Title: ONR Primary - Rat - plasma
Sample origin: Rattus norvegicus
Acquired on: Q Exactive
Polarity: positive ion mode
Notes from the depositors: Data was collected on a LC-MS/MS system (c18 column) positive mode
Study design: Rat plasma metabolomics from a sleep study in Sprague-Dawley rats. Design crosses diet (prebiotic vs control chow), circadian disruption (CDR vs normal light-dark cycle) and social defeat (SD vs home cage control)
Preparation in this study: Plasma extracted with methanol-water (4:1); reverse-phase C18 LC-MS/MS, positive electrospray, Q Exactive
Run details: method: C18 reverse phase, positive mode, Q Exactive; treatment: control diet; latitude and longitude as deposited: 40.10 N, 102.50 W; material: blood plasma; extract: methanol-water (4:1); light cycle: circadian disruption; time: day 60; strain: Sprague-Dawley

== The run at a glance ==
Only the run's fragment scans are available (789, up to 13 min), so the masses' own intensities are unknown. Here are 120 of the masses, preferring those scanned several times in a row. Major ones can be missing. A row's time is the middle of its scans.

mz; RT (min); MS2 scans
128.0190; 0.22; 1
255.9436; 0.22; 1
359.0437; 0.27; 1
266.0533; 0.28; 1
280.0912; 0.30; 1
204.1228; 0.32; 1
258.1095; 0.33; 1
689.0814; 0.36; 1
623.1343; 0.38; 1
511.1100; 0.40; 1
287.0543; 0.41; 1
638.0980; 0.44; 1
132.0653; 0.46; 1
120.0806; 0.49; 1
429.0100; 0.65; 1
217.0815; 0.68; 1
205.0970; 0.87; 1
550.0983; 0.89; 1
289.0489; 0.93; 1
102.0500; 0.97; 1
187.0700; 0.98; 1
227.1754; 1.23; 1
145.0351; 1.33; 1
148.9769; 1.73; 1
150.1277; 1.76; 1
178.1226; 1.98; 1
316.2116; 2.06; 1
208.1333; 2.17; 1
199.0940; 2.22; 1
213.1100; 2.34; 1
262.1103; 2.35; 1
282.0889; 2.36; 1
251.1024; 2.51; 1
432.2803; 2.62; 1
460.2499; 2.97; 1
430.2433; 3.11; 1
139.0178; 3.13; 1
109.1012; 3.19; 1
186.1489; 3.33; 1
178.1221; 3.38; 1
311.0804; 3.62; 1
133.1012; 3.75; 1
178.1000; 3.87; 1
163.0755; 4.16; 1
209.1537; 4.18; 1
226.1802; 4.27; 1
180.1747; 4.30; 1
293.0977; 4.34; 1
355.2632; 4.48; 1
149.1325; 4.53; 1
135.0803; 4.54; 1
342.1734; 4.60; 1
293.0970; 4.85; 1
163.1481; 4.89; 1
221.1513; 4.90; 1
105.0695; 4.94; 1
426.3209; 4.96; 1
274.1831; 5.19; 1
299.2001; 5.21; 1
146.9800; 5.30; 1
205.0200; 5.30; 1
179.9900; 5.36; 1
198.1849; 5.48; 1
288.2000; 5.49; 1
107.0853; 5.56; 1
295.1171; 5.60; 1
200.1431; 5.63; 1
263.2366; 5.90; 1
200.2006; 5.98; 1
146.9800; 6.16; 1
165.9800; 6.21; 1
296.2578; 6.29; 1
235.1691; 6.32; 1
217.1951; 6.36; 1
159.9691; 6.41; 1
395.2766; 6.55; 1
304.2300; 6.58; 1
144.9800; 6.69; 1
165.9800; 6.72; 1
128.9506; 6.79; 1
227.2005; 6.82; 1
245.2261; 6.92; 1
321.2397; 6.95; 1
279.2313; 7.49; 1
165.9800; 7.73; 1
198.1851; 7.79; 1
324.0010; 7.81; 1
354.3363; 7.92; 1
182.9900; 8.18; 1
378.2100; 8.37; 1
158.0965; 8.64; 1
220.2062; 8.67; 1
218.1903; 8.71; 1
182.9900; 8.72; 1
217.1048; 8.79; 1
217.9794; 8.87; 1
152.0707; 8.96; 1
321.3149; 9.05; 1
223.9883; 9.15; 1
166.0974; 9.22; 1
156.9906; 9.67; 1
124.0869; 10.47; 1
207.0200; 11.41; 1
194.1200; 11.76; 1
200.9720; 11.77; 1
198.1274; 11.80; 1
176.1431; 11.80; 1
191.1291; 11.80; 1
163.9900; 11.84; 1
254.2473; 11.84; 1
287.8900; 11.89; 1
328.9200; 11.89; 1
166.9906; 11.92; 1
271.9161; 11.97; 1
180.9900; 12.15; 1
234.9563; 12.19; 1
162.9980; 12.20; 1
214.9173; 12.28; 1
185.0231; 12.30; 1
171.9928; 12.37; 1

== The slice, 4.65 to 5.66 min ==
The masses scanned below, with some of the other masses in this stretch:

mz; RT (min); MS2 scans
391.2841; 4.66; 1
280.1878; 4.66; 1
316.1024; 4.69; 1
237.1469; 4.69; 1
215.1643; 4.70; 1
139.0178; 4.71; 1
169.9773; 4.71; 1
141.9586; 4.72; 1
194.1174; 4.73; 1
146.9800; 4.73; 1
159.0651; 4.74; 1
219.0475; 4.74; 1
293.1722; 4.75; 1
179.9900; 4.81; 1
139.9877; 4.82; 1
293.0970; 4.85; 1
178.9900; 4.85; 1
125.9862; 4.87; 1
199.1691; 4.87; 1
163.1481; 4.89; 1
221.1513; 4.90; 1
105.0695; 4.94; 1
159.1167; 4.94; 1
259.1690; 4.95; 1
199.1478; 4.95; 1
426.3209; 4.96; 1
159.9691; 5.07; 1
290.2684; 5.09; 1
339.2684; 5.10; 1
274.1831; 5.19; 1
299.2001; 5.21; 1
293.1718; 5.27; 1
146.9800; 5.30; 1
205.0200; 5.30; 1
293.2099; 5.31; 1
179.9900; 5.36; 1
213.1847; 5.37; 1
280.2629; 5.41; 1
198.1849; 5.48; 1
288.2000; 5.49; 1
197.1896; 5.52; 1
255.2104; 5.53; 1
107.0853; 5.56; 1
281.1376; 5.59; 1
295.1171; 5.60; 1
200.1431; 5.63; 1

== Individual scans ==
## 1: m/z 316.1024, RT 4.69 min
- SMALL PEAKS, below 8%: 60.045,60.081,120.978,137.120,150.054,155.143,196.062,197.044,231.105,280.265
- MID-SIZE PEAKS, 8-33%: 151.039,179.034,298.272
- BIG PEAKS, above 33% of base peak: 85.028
Best ion formula, uncertain: C13H18NO8+. Confidence 0.56.
Peaks: m/z 60.045 C2H6NO+; m/z 60.081 C3H10N+; m/z 85.028 C4H5O2+; m/z 150.054 C8H8NO2+ loss of C5H10O6; m/z 151.039 C8H7O3+ loss of C5H11NO5; m/z 179.034 C9H7O4+ loss of C4H11NO4; m/z 197.044 C9H9O5+ loss of C4H9NO3

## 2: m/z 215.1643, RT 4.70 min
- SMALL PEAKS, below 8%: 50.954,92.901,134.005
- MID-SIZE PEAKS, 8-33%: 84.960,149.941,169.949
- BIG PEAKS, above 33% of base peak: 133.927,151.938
Reads as inorganic or metal-containing ion. Confidence 0.80.

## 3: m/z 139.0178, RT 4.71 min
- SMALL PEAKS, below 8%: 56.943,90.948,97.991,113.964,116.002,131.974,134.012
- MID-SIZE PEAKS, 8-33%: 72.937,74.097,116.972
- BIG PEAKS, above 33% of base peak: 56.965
Reads as inorganic or metal-containing ion. Confidence 0.80.

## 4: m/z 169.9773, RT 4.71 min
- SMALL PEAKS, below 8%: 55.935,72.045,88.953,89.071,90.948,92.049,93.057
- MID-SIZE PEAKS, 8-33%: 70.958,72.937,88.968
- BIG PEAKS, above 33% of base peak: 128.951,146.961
Reads as inorganic or metal-containing ion. Confidence 0.80.

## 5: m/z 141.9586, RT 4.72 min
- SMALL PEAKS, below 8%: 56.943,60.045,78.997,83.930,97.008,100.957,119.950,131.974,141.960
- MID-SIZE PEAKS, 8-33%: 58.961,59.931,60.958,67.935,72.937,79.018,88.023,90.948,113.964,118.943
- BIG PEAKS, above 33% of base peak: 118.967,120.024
Reads as inorganic or metal-containing ion. Confidence 0.80.

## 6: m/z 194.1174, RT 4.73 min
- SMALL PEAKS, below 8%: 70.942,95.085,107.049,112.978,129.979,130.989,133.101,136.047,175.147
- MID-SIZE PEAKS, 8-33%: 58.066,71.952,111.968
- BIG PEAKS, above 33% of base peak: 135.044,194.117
C11H16NO2+; most likely C11H16NO2 as [M]+. No structure assigned. Confidence 0.81.
Chance of each structure for C11H16NO2 [M]+: (4-carboxyphenyl)methyl-trimethylazanium, C[N+](C)(C)Cc1ccc(C(=O)O)cc1: 48%; (3-carboxyphenyl)methyl-trimethylazanium, C[N+](C)(C)Cc1cccc(C(=O)O)c1: 3%; something else: 49%
Peaks: m/z 58.066 C3H8N+ loss of C8H8O2; m/z 107.049 C7H7O+ loss of C4H9NO; m/z 135.044 C8H7O2+ loss of C3H9N; m/z 194.117 C11H16NO2+ (precursor)

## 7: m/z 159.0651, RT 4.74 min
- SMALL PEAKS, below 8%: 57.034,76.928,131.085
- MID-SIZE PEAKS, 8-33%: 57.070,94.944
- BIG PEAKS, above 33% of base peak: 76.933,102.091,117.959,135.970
Reads as inorganic or metal-containing ion. Confidence 0.80.

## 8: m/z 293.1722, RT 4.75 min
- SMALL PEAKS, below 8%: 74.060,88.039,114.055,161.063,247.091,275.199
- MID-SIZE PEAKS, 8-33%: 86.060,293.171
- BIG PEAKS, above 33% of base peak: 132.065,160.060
Small ions: 160.060 C6H10NO4+, 132.065 C5H10NO3+, 88.039 C3H6NO2+, 86.060 C4H8NO+.

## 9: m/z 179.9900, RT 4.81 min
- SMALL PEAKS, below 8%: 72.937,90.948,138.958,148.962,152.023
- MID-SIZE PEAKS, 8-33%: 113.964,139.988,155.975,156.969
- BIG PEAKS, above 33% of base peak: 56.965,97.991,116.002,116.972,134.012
Reads as inorganic or metal-containing ion. Confidence 0.80.

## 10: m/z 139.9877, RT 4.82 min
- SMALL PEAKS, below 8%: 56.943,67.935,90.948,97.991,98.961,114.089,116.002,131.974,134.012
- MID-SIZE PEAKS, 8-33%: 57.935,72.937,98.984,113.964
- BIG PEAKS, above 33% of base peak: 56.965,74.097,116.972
Reads as inorganic or metal-containing ion. Confidence 0.80.

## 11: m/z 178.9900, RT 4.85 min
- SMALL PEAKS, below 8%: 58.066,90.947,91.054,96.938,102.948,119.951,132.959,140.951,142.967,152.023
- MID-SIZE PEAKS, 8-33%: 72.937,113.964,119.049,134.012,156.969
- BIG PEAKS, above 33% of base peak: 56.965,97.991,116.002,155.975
Reads as inorganic or metal-containing ion. Confidence 0.80.

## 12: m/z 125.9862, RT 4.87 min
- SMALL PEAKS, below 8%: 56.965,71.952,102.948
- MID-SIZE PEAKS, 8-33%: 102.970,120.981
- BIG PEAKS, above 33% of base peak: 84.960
Probably not a sample metabolite as such: calcium adduct ion, CaC3H4NO2+. Confidence 0.65.

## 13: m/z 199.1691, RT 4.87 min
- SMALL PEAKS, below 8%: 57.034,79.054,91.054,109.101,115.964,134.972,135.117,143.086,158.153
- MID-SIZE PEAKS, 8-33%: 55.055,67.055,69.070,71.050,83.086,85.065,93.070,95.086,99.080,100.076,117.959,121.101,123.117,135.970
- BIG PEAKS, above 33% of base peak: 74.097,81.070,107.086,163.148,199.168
C12H23O2+; most likely C12H22O2 as [M+H]+. No structure assigned. Confidence 0.88.
Peaks: m/z 55.055 C4H7+ loss of C8H16O2; m/z 57.034 C3H5O+ loss of C9H18O; m/z 67.055 C5H7+ loss of C7H16O2; m/z 69.070 C5H9+ loss of C7H14O2; m/z 71.050 C4H7O+ loss of C8H16O; m/z 79.054 C6H7+; m/z 81.070 C6H9+ loss of C6H14O2; m/z 83.086 C6H11+ loss of C6H12O2; m/z 85.065 C5H9O+ loss of C7H14O; m/z 91.054 C7H7+; m/z 93.070 C7H9+; m/z 95.086 C7H11+ loss of C5H12O2; m/z 99.080 C6H11O+ loss of C6H12O; m/z 107.086 C8H11+; m/z 121.101 C9H13+; m/z 123.117 C9H15+ loss of C3H8O2; m/z 135.117 C10H15+; m/z 163.148 C12H19+ loss of 2 H2O; m/z 199.168 C12H23O2+ (precursor)

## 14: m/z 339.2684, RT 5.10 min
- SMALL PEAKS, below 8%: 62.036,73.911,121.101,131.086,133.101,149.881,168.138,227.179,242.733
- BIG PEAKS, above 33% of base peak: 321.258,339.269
The ion is C24H35O+. Confidence 0.98.
Peaks: m/z 121.101 C9H13+; m/z 131.086 C10H11+; m/z 133.101 C10H13+; m/z 227.179 C17H23+ loss of C7H12O; m/z 321.258 C24H33+ loss of H2O; m/z 339.269 C24H35O+ (precursor)

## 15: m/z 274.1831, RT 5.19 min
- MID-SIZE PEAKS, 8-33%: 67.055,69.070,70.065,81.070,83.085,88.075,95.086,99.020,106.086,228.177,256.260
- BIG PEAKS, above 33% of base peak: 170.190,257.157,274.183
Tentatively 2-decyl-1,3-thiazolidine-4-carboxylic acid, CCCCCCCCCCC1NC(C(=O)O)CS1 or a related isomer (C14H27NO2S, [M+H]+). Confidence 0.55.
Peaks: m/z 67.055 C5H7+; m/z 69.070 C5H9+; m/z 70.065 C4H8N+; m/z 81.070 C6H9+ loss of C8H19NO2S; m/z 83.085 C6H11+ loss of C8H17NO2S; m/z 88.075 C4H10NO+ loss of C10H18OS; m/z 95.086 C7H11+ loss of C7H17NO2S; m/z 106.086 C4H12NO2+ loss of C10H16S; m/z 170.190 C11H24N+ loss of C3H4O2S; m/z 228.177 C13H26NS+ loss of CH2O2; m/z 257.157 C14H25O2S+ loss of NH3; m/z 274.183 C14H28NO2S+ (precursor)

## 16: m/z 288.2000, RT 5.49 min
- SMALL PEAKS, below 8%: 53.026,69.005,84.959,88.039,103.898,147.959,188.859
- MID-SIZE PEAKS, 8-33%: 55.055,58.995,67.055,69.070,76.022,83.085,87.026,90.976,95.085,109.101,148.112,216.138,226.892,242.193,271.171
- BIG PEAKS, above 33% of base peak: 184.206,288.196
Small ions: 109.101 C8H13+, 95.085 C7H11+, 88.039 C3H6NO2+, 83.085 C6H11+, 69.070 C5H9+, 67.055 C5H7+.

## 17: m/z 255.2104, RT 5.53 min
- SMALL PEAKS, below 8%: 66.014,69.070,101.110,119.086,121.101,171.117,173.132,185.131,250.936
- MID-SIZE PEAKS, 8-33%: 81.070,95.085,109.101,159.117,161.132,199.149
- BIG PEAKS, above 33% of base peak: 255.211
The ion is C19H27+. Confidence 1.00.
Peaks: m/z 69.070 C5H9+ loss of C14H18; m/z 81.070 C6H9+ loss of C13H18; m/z 95.085 C7H11+ loss of C12H16; m/z 109.101 C8H13+ loss of C11H14; m/z 119.086 C9H11+ loss of C10H16; m/z 121.101 C9H13+ loss of C10H14; m/z 159.117 C12H15+ loss of C7H12; m/z 161.132 C12H17+ loss of C7H10; m/z 171.117 C13H15+ loss of C6H12; m/z 173.132 C13H17+ loss of C6H10; m/z 199.149 C15H19+ loss of C4H8; m/z 255.211 C19H27+ (precursor)

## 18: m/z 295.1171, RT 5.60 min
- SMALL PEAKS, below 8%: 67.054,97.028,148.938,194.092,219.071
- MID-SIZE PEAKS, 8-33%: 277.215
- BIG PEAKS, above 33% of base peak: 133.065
The ion is C15H19O6+. Confidence 0.93.
Peaks: m/z 67.054 C5H7+; m/z 97.028 C5H5O2+ loss of C10H14O4; m/z 133.065 C9H9O+ loss of C6H10O5

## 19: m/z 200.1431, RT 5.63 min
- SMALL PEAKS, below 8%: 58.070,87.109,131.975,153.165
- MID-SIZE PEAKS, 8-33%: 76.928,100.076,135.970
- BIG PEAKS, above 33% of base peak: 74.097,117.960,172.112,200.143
The ion is C14H18N+. Another ion of the same compound would help confirm this. Confidence 0.91.
Peaks: m/z 74.097 C4H12N+ loss of C10H6; m/z 172.112 C12H14N+ loss of C2H4; m/z 200.143 C14H18N+ (precursor)

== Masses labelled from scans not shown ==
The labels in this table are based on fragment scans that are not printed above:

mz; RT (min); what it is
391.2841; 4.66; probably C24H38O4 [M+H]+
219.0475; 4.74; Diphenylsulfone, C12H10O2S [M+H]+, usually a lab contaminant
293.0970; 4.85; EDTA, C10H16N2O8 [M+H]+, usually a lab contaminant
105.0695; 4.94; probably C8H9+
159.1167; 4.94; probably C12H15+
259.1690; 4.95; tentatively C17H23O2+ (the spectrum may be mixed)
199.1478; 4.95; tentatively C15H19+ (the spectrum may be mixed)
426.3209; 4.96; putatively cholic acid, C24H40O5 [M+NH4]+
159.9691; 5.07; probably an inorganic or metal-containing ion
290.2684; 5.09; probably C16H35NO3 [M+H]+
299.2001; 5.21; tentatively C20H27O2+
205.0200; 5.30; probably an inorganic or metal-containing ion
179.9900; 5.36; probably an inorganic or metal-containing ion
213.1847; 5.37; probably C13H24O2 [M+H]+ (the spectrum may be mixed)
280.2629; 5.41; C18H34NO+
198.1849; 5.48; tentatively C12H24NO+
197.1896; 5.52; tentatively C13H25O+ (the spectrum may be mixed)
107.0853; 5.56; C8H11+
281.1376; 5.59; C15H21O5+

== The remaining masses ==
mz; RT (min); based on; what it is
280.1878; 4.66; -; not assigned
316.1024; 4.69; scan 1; tentatively C13H18NO8+
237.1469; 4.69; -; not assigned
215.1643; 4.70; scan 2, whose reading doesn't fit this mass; not assigned
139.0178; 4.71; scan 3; probably an inorganic or metal-containing ion
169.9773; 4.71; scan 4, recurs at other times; probably an inorganic or metal-containing ion (perhaps background, or a peak's tail)
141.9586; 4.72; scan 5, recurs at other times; probably an inorganic or metal-containing ion (perhaps background, or a peak's tail)
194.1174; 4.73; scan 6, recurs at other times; probably C11H16NO2 [M]+ (perhaps background, or a peak's tail)
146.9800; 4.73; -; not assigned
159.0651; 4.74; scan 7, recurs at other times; probably an inorganic or metal-containing ion (perhaps background, or a peak's tail)
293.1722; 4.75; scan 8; not assigned
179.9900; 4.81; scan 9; probably an inorganic or metal-containing ion
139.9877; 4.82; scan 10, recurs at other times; probably an inorganic or metal-containing ion (perhaps background, or a peak's tail)
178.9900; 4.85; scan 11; probably an inorganic or metal-containing ion
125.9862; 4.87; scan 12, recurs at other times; probably a calcium adduct ion (perhaps background, or a peak's tail)
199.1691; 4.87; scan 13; probably C12H22O2 [M+H]+
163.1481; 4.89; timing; probably [M+H-2H2O]+ of the molecule that gives 199.1691 (C12H22O2)
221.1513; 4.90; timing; probably [M+Na]+ of the molecule that gives 199.1691 (C12H22O2)
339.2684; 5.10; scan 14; C24H35O+
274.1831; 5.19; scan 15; tentatively 2-decyl-1,3-thiazolidine-4-carboxylic acid or an isomer, C14H27NO2S [M+H]+
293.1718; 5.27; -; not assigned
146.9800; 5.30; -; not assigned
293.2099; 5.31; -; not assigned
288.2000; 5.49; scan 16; not assigned
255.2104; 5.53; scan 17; C19H27+
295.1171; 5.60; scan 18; C15H19O6+
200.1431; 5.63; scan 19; probably C14H18N+

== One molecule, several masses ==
- At 4.87 min, 3 masses probably come from one molecule, C12H22O2: 199.1691 [M+H]+, 221.1513 [M+Na]+ and 163.1481 [M+H-2H2O]+.